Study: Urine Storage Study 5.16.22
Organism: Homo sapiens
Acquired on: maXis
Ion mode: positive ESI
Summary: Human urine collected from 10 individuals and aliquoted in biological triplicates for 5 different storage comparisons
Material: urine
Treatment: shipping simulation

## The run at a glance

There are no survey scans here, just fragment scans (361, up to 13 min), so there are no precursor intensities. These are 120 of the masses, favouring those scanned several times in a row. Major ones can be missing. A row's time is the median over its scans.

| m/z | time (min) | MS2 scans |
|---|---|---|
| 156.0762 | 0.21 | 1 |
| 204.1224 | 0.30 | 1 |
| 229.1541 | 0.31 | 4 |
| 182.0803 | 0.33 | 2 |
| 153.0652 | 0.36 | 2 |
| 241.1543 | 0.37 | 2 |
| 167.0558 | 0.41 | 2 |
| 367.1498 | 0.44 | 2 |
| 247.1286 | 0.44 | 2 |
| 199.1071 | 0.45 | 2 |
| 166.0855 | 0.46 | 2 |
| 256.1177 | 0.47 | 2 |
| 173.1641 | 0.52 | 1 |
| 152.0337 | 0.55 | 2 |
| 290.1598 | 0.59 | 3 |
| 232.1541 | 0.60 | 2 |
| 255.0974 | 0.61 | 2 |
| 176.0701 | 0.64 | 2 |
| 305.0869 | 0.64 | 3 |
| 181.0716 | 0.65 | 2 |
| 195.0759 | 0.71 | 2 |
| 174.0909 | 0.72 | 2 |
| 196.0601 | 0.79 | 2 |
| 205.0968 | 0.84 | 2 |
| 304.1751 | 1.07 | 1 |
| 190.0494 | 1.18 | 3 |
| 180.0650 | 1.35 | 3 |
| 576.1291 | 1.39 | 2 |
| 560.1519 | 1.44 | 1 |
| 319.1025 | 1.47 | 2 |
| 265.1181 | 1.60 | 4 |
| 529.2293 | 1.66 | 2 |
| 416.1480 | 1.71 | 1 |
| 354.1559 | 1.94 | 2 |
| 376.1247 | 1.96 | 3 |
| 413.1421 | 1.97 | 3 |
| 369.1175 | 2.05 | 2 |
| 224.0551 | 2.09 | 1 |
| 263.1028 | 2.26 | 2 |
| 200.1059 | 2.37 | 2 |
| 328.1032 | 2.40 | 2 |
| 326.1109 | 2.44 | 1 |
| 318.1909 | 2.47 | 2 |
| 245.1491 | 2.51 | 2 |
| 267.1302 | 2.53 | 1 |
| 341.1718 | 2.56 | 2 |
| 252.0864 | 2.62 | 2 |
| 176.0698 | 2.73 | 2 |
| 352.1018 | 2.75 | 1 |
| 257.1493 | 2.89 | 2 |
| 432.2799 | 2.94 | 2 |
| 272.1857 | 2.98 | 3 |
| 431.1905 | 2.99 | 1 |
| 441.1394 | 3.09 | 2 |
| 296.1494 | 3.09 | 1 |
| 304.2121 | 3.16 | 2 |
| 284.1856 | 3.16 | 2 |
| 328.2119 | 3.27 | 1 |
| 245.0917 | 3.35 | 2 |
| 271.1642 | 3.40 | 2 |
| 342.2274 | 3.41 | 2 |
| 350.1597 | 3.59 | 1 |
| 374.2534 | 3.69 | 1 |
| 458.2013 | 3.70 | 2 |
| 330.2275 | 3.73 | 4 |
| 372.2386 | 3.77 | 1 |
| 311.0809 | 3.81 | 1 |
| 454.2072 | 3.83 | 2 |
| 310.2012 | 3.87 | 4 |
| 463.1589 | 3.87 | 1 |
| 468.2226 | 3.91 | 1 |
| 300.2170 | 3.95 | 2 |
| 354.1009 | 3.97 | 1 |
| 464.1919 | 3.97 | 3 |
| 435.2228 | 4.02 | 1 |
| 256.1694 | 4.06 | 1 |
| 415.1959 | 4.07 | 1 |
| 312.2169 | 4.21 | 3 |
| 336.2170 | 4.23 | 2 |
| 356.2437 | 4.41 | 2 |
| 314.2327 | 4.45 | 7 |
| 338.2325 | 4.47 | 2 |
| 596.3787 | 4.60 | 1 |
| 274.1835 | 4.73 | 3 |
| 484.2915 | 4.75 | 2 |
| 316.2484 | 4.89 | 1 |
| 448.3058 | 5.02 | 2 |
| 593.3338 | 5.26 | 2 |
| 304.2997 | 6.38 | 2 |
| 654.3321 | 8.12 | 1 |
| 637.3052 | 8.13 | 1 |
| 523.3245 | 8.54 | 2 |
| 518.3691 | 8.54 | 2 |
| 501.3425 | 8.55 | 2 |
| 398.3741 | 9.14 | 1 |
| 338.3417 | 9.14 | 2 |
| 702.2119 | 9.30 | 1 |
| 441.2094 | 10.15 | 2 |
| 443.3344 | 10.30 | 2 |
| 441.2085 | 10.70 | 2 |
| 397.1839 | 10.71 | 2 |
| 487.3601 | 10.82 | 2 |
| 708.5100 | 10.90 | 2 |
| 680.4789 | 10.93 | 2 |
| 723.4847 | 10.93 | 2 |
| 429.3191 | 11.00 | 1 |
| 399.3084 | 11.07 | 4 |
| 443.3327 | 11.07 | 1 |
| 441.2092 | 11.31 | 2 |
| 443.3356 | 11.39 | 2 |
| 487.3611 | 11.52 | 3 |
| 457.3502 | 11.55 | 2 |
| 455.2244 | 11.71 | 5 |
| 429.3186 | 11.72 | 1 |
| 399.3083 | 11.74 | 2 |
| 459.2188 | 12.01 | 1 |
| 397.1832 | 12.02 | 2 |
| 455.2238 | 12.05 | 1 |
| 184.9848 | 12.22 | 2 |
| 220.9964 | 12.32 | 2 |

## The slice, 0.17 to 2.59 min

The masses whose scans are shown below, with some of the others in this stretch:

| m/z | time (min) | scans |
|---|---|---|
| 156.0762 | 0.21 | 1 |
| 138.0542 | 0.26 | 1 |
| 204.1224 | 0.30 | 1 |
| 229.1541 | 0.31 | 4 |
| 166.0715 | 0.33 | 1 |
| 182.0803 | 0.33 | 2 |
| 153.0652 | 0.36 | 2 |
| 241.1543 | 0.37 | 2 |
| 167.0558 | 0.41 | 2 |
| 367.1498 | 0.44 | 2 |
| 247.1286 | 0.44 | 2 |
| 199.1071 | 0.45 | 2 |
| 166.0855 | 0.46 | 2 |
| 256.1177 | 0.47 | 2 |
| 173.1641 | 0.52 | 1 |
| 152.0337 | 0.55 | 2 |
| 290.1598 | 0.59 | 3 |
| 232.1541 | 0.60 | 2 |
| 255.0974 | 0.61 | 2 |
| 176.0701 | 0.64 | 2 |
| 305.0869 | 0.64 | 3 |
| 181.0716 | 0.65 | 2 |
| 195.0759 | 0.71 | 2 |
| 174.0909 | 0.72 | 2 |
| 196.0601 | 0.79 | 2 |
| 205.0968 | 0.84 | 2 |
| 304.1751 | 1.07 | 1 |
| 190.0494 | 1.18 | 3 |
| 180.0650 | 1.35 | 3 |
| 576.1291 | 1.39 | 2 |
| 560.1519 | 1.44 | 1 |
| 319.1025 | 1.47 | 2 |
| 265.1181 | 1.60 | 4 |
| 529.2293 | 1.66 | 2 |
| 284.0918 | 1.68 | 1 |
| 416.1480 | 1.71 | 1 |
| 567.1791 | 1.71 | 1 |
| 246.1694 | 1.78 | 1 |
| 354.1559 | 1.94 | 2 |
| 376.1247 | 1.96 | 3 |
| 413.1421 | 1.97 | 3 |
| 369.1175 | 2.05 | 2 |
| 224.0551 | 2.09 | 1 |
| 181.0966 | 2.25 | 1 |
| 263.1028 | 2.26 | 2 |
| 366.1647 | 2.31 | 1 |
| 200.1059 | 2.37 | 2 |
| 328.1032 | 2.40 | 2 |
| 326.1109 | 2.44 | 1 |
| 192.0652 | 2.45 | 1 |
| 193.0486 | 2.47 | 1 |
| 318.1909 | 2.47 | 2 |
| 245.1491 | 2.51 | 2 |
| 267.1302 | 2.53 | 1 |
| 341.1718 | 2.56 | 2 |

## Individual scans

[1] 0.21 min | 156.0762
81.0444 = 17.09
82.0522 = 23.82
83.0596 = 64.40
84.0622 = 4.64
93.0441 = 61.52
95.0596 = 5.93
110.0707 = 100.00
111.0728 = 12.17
C6H9N3O2, seen as [M+H]+. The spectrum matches histidine, NC(Cc1cnc[nH]1)C(=O)O (MSI level 2).
Peak formulas, by exact mass: 81.0444: C4H5N2+ (*Cc1cnc[nH]1); 83.0596: C4H7N2+ (*Cc1cnc[nH]1); 93.0441: C5H5N2+ (CH5NO2 lost); 95.0596: C5H7N2+ (CH3NO2 lost); 110.0707: C5H8N3+ histidine immonium

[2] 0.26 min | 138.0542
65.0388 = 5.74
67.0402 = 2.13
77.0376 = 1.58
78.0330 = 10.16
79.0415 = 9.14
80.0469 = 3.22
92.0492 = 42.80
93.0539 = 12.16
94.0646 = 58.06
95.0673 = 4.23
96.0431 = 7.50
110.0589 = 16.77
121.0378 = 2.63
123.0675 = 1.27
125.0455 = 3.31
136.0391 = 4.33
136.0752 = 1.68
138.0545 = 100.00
Composition C7H8NO2+; not identified further.
Peak formulas, by exact mass: 65.0388: C5H5+ (C2H3NO2 lost); 78.0330: C5H4N+ (C2H4O2 lost); 79.0415: C5H5N+•; 92.0492: C6H6N+ (CH2O2 lost); 94.0646: C6H8N+ (CO2 lost); 96.0431: C5H6NO+ (C2H2O lost); 110.0589: C6H8NO+ (CO lost); 138.0545: C7H8NO2+ (precursor)

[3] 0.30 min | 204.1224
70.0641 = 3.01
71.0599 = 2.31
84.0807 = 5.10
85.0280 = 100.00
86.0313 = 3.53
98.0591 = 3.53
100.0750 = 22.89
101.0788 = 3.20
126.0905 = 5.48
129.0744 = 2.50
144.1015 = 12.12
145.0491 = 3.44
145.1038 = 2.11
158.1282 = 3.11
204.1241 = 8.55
Composition C9H18NO4+; not identified further.
Peak formulas, by exact mass: 84.0807: C5H10N+ (C4H8O4 lost); 85.0280: C4H5O2+ (C5H13NO2 lost); 100.0750: C5H10NO+ (C4H8O3 lost); 126.0905: C7H12NO+ (C2H6O3 lost); 144.1015: C7H14NO2+ (C2H4O2 lost); 204.1241: C9H18NO4+ (precursor)

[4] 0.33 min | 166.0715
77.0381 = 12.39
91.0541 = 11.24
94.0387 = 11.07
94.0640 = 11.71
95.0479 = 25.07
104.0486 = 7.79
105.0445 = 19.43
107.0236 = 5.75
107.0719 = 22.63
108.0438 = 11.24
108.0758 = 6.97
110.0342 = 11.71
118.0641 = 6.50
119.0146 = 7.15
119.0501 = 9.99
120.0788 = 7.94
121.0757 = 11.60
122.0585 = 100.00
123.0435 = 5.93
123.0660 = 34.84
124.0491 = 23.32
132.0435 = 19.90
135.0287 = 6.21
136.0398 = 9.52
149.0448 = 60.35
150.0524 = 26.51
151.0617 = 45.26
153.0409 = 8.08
Likely formula C6H7N5O ([M+H]+, ion C6H8N5O+).
Peak formulas, by exact mass: 94.0387: C4H4N3+ (C2H4N2O lost); 107.0236: C5H3N2O+ (CH5N3 lost); 110.0342: C4H4N3O+ (C2H4N2 lost); 122.0585: C5H6N4+•; 123.0660: C5H7N4+ (HNCO lost); 124.0491: C5H6N3O+ (CH2N2 lost); 132.0435: C6H4N4+•; 135.0287: C5H3N4O+ (CH5N lost); 149.0448: C6H5N4O+ (NH3 lost); 150.0524: C6H6N4O+•
Structure candidates for C6H7N5O [M+H]+, most likely first: 1-Methylguanine, Cn1c(N)nc2nc[nH]c2c1=O 8%; 7-MeG, Cn1cnc2nc(N)nc(O)c21 7%; 9-Methylguanine, Cn1cnc2c(O)nc(N)nc21 3%; none of these 82%

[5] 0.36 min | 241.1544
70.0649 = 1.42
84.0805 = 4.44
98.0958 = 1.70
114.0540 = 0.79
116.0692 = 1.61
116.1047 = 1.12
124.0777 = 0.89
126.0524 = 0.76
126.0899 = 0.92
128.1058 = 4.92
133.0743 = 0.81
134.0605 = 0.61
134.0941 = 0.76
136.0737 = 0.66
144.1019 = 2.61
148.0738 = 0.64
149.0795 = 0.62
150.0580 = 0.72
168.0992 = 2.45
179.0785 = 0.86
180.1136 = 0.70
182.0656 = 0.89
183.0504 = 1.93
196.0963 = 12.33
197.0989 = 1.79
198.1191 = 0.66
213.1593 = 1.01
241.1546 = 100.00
Composition C12H21N2O3+; not identified further.
Peak formulas, by exact mass: 70.0649: C4H8N+ (C8H13NO3 lost); 84.0805: C5H10N+ (C7H11NO3 lost); 98.0958: C6H12N+ (C6H9NO3 lost); 114.0540: C5H8NO2+ (C7H13NO lost); 116.0692: C5H10NO2+ (C7H11NO lost); 126.0899: C7H12NO+ (C5H9NO2 lost); 128.1058: C7H14NO+ (C5H7NO2 lost); 144.1019: C7H14NO2+ (C5H7NO lost); 148.0738: C9H10NO+; 196.0963: C10H14NO3+ (C2H7N lost); 213.1593: C11H21N2O2+ (CO lost); 241.1546: C12H21N2O3+ (precursor)

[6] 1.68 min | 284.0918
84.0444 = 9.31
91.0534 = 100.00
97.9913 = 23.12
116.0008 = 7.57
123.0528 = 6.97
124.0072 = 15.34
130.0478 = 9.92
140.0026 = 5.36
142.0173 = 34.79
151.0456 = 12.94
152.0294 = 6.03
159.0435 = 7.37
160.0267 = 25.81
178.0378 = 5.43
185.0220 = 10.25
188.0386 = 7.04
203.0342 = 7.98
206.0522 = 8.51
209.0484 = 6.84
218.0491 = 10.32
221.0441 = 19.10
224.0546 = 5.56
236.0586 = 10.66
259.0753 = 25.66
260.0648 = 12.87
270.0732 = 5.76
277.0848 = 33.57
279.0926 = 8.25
Low-mass fragments fit 91.0534 C7H7+, 84.0444 C4H6NO+. Possible markers: 91.0534 (benzyl or tropylium).

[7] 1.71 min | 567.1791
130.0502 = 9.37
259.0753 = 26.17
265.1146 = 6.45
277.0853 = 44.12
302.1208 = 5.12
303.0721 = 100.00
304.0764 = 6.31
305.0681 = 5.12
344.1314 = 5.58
Formula candidates: C25H31N2O13+, score 0.11; C18H36N2O16P+, score 0.10.

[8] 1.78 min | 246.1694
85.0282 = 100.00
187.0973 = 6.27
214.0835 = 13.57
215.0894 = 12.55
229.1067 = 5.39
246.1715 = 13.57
Composition C12H24NO4+; not identified further.
Peak formulas, by exact mass: 85.0282: C4H5O2+ (C8H19NO2 lost); 246.1715: C12H24NO4+ (precursor)

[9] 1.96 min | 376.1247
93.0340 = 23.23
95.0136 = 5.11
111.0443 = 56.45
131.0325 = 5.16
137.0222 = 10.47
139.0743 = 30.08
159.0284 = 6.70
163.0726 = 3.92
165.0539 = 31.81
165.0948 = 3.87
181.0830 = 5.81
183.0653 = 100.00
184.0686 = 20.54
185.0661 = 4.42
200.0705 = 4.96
Likely formula C15H18O10 ([M+NH4]+, ion C15H22NO10+).
Peak formulas, by exact mass: 93.0340: C6H5O+; 111.0443: C6H7O2+; 131.0325: C5H7O4+; 137.0222: C7H5O3+; 139.0743: C8H11O2+; 159.0284: C6H7O5+; 165.0539: C9H9O3+; 183.0653: C9H11O4+ (C6H11NO6 lost); 200.0705: C12H10NO2+

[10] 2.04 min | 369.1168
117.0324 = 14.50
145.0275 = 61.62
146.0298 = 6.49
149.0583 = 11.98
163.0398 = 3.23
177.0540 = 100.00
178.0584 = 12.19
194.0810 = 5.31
[M+H]+ of C17H20O9; best candidate, uncertain: 3-O-Feruloylquinic acid, COc1cc(C=CC(=O)OC2CC(O)(C(=O)O)CC(O)C2O)ccc1O.
Peak formulas, by exact mass: 117.0324: C8H5O+; 145.0275: C9H5O2+; 149.0583: C9H9O2+; 177.0540: C10H9O3+ (C7H12O6 lost)
Structure candidates for C17H20O9 [M+H]+, most likely first: 3-O-Feruloylquinic acid, COc1cc(C=CC(=O)OC2CC(O)(C(=O)O)CC(O)C2O)ccc1O 68%; COc1ccc(C=CC(=O)OC2CC(O)(C(=O)O)CC(O)C2O)cc1O 8%; 4-Feruloylquinic acid, COc1cc(C=CC(=O)OC2C(O)CC(O)(C(=O)O)CC2O)ccc1O 4%; none of these 20%

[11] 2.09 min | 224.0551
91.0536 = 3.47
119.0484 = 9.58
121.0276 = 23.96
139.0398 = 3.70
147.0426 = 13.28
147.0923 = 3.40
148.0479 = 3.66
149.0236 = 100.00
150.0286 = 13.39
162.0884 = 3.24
Composition C10H10NO5+; not identified further.
Peak formulas, by exact mass: 119.0484: C8H7O+ (C2H3NO4 lost); 121.0276: C7H5O2+ (C3H5NO3 lost); 147.0426: C9H7O2+ (CH3NO3 lost); 149.0236: C8H5O3+ (C2H5NO2 lost)

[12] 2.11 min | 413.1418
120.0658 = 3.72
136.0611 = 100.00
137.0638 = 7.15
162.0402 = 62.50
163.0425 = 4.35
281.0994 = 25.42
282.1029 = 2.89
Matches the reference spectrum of N6-Threonylcarbamoyladenosine. Formula C15H20N6O8, ion [M+H]+, structure c12ncnc(NC(=O)NC(C(=O)O)C(C)O)c1ncn2C1OC(CO)C(O)C1O.
Peak formulas, by exact mass: 120.0658: C4H10NO3+ (*NC(C(=O)O)C(C)O); 136.0611: C5H6N5+ protonated adenine; 162.0402: C6H4N5O+

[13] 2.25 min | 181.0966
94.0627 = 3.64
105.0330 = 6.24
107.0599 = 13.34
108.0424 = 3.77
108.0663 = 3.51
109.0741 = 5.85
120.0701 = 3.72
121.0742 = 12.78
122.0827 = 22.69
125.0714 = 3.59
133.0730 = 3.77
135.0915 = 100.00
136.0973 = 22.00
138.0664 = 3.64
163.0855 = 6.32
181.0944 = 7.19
Composition C9H13N2O2+; not identified further.
Peak formulas, by exact mass: 105.0330: C7H5O+ (C2H8N2O lost); 107.0599: C6H7N2+ (C3H6O2 lost); 121.0742: C7H9N2+ (C2H4O2 lost); 122.0827: C7H10N2+•; 135.0915: C8H11N2+ (CH2O2 lost); 163.0855: C9H11N2O+ (H2O lost); 181.0944: C9H13N2O2+ (precursor)

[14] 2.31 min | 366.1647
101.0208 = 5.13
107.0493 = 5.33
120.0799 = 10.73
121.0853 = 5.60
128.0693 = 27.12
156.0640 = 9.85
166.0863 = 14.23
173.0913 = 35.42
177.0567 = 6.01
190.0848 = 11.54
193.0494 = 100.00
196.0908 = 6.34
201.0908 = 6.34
Low-mass fragments fit 121.0853 C5H13O3+, 120.0799 C8H10N+, 107.0493 C7H7O+. Formula candidates: C17H24N3O6+, score 0.37.

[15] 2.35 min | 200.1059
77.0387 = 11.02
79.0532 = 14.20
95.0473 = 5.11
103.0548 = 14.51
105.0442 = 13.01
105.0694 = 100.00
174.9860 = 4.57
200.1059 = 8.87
Composition C13H14NO+; not identified further.
Peak formulas, by exact mass: 77.0387: C6H5+ (C7H9NO lost); 79.0532: C6H7+ (C7H7NO lost); 103.0548: C8H7+ (C5H7NO lost); 105.0694: C8H9+ (C5H5NO lost); 200.1059: C13H14NO+ (precursor)

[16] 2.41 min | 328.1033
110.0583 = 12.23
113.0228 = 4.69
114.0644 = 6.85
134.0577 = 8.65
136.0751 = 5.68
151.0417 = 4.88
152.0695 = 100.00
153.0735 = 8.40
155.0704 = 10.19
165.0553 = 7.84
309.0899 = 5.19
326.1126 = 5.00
Tentatively Acetaminophen glucuronide, CC(=O)Nc1ccc(OC2OC(C(=O)O)C(O)C(O)C2O)cc1 or a related isomer (C14H17NO8, [M+H]+). Class: Organooxygen compounds.
Peak formulas, by exact mass: 110.0583: C6H8NO+; 113.0228: C5H5O3+; 136.0751: C8H10NO+ (C6H8O7 lost); 152.0695: C8H10NO2+ (C6H8O6 lost); 155.0704: C8H11O3+ (C6H7NO5 lost)

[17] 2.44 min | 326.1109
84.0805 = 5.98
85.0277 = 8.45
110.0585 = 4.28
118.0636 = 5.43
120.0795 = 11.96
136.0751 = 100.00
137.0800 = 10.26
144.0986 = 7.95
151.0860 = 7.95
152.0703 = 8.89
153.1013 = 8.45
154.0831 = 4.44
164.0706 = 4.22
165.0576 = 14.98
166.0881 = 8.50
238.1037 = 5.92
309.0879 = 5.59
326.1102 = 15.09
Likely formula C15H17N3O4 ([M+Na]+, ion C15H17N3NaO4+). This ion alone may not settle the call.
Peak formulas, by exact mass: 84.0805: C5H10N+; 85.0277: C4H5O2+; 110.0585: C6H8NO+; 118.0636: C8H8N+; 120.0795: C8H10N+; 136.0751: C8H10NO+ (C7H7N2NaO3 lost); 151.0860: C8H11N2O+ (C7H6NNaO3 lost); 152.0703: C8H10NO2+ (C7H7N2NaO2 lost); 153.1013: C8H13N2O+ (C7H4NNaO3 lost); 164.0706: C9H10NO2+ (C6H7N2NaO2 lost); 165.0576: C12H7N+•; 326.1102: C15H17N3NaO4+ (precursor)

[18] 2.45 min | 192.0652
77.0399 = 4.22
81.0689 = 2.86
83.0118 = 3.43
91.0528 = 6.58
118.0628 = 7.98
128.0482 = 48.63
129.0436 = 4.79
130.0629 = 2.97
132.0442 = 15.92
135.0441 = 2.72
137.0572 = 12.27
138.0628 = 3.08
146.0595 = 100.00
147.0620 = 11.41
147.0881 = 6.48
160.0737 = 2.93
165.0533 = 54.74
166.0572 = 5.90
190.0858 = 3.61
Likely (2-oxo-2,3-dihydro-1H-indol-3-yl)acetic acid, O=C(O)CC1C(O)=Nc2ccccc21 (C10H9NO3, [M+H]+).
Peak formulas, by exact mass: 91.0528: C7H7+ benzyl/tropylium; 128.0482: C9H6N+ (CH2O2 + H2O lost); 132.0442: C8H6NO+ (*C1C(O)=Nc2ccccc21); 146.0595: C9H8NO+ (CH2O2 lost); 165.0533: C9H9O3+ (HCN lost)
Structure candidates for C10H9NO3 [M+H]+, most likely first: (2-oxo-2,3-dihydro-1H-indol-3-yl)acetic acid, O=C(O)CC1C(O)=Nc2ccccc21 83%; none of these 17%

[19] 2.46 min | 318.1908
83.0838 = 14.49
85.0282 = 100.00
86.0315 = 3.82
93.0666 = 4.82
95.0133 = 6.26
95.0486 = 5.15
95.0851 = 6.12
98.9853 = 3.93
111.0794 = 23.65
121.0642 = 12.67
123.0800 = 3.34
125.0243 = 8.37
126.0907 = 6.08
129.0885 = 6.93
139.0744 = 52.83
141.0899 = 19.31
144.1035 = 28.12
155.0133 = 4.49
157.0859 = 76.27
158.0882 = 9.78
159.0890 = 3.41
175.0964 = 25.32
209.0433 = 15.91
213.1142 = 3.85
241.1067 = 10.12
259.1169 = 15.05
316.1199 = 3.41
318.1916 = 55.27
Composition C15H28NO6+; not identified further. Class: Fatty Acyls.
Peak formulas, by exact mass: 85.0282: C4H5O2+; 95.0133: C5H3O2+; 95.0486: C6H7O+; 95.0851: C7H11+; 111.0794: C7H11O+; 121.0642: C8H9O+; 126.0907: C7H12NO+ (C8H16O5 lost); 139.0744: C8H11O2+ (C7H17NO4 lost); 141.0899: C8H13O2+ (C7H15NO4 lost); 157.0859: C8H13O3+ (C7H15NO3 lost); 175.0964: C8H15O4+ (C7H13NO2 lost); 241.1067: C12H17O5+; 259.1169: C12H19O6+ (C3H9N lost); 318.1916: C15H28NO6+ (precursor)

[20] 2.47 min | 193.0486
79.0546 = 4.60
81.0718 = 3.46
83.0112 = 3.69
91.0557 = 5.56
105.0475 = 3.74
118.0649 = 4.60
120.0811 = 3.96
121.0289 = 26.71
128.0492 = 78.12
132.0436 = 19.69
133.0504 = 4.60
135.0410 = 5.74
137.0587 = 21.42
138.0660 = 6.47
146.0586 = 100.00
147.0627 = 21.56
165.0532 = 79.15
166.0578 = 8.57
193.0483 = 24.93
Ion formula probably C10H9O4+. Some main peaks are unassigned, so the spectrum may be mixed.

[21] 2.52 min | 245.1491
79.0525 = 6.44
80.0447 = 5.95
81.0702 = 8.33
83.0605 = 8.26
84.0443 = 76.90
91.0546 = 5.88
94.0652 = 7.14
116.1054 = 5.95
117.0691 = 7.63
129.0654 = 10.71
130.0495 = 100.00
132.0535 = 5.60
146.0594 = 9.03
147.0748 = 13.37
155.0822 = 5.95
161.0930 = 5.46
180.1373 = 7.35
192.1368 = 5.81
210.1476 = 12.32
Likely hexanoylglutamine, CCCCCC(=O)NC(CCC(N)=O)C(=O)O (C11H20N2O4, [M+H]+).
Peak formulas, by exact mass: 81.0702: C6H9+ (C5H12N2O4 lost); 83.0605: C4H7N2+ (C7H14O4 lost); 84.0443: C4H6NO+ (C7H15NO3 lost); 91.0546: C7H7+; 94.0652: C6H8N+ (C5H13NO4 lost); 116.1054: C6H14NO+ (*NC(=O)CCCCC); 117.0691: C9H9+; 129.0654: C5H9N2O2+ (C6H12O2 lost); 130.0495: C5H8NO3+ (*C(CCC(N)=O)C(=O)O); 146.0594: C9H8NO+; 147.0748: C5H11N2O3+ (*NC(CCC(N)=O)C(=O)O)
Structure candidates for C11H20N2O4 [M+H]+, most likely first: hexanoylglutamine, CCCCCC(=O)NC(CCC(N)=O)C(=O)O 75%; none of these 25%

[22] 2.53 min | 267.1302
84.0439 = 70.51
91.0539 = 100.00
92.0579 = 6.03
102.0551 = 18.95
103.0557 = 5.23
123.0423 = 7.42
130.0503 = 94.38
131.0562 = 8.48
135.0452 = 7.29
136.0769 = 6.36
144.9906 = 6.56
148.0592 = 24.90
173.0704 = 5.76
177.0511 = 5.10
Appears at about the same time as scan 21, and together they fit one molecule, C11H20N2O4, as [M+H]+ there and [M+Na]+ here. Likely hexanoylglutamine, CCCCCC(=O)NC(CCC(N)=O)C(=O)O (C11H20N2O4, [M+Na]+). This ion alone may not settle the call.
Peak formulas, by exact mass: 84.0439: C4H6NO+ (C7H14NNaO3 lost); 91.0539: C7H7+; 102.0551: C4H8NO2+ (C7H12NNaO2 lost); 123.0423: C7H7O2+; 130.0503: C5H8NO3+ (*C(CCC(N)=O)C(=O)O); 148.0592: C5H10NO4+ (C6H10NNa lost); 177.0511: C8H10NaO3+ (C3H10N2O lost)

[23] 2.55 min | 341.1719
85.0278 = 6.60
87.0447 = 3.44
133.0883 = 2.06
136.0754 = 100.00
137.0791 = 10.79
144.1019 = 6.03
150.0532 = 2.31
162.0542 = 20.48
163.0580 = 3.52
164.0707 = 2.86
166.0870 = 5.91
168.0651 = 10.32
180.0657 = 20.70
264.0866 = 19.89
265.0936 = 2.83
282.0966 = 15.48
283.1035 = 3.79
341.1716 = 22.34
Precursor loses C3H9N to 282.0966. Low-mass fragments fit 144.1019 C7H14NO2+, 85.0278 C4H5O2+.

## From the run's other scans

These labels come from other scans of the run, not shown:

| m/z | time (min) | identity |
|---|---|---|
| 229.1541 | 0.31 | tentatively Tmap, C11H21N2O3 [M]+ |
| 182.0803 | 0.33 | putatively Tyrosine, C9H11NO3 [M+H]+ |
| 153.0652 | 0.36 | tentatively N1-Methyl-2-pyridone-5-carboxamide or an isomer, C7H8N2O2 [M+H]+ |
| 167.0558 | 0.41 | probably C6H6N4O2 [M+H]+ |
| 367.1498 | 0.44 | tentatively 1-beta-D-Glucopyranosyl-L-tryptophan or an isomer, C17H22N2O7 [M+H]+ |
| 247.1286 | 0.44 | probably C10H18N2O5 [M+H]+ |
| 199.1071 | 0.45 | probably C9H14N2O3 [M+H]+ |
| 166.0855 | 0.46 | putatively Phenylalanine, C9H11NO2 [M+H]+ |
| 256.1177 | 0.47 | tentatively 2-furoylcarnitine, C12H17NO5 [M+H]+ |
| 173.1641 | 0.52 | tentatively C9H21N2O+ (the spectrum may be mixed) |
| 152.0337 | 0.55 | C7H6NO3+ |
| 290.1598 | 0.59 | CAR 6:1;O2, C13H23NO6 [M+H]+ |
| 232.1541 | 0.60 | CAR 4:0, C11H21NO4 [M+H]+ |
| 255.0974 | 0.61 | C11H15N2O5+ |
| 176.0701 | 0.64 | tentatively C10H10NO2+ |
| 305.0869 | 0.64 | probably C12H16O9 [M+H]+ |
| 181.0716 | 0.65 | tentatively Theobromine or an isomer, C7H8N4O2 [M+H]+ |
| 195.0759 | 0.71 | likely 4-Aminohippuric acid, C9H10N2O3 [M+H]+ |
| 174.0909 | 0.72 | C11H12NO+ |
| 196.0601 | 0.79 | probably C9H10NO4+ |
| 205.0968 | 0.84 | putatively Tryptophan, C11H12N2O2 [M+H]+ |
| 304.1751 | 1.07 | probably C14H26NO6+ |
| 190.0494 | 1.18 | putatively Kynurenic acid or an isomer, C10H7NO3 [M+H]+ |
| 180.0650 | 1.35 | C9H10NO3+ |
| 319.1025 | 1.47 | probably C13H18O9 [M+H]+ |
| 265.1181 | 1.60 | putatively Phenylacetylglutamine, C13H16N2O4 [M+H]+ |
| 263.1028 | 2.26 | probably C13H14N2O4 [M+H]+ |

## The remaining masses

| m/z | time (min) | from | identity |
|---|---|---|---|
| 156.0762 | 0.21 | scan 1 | putatively histidine, C6H9N3O2 [M+H]+ |
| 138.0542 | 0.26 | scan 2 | C7H8NO2+ |
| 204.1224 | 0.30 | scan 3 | C9H18NO4+ |
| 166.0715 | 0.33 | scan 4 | probably C6H7N5O [M+H]+ |
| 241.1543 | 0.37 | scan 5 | C12H21N2O3+ |
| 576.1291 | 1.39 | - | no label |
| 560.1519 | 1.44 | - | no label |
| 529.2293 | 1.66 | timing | probably [2M+H]+ of the molecule that gives 265.1181 (putatively Phenylacetylglutamine) |
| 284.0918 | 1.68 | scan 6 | no label |
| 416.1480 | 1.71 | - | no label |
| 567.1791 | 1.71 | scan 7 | no label |
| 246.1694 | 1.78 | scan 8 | C12H24NO4+ |
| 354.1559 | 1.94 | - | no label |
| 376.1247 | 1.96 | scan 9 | probably C15H18O10 [M+NH4]+ |
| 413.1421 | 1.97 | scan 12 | putatively N6-Threonylcarbamoyladenosine, C15H20N6O8 [M+H]+ |
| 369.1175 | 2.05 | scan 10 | tentatively 3-O-Feruloylquinic acid, C17H20O9 [M+H]+ |
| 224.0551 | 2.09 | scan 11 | C10H10NO5+ |
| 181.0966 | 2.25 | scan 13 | C9H13N2O2+ |
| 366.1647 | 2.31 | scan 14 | no label |
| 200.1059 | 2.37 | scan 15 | C13H14NO+ |
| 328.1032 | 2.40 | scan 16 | tentatively Acetaminophen glucuronide or an isomer, C14H17NO8 [M+H]+ |
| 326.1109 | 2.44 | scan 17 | probably C15H17N3O4 [M+Na]+ |
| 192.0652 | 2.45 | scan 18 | likely (2-oxo-2,3-dihydro-1H-indol-3-yl)acetic acid, C10H9NO3 [M+H]+ |
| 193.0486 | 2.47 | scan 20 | tentatively C10H9O4+ (the spectrum may be mixed) |
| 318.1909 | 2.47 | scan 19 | C15H28NO6+ |
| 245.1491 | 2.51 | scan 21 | likely hexanoylglutamine, C11H20N2O4 [M+H]+ |
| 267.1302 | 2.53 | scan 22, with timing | probably [M+Na]+ of the molecule that gives 245.1491 (likely hexanoylglutamine) |
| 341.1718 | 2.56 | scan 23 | no label |

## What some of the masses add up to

- At 1.60 min, 2 masses probably come from one molecule, putatively Phenylacetylglutamine (C13H16N2O4): 265.1181 [M+H]+ and 529.2293 [2M+H]+.
- At 2.51 min, 2 masses probably come from one molecule, likely hexanoylglutamine (C11H20N2O4): 245.1491 [M+H]+ and 267.1302 [M+Na]+.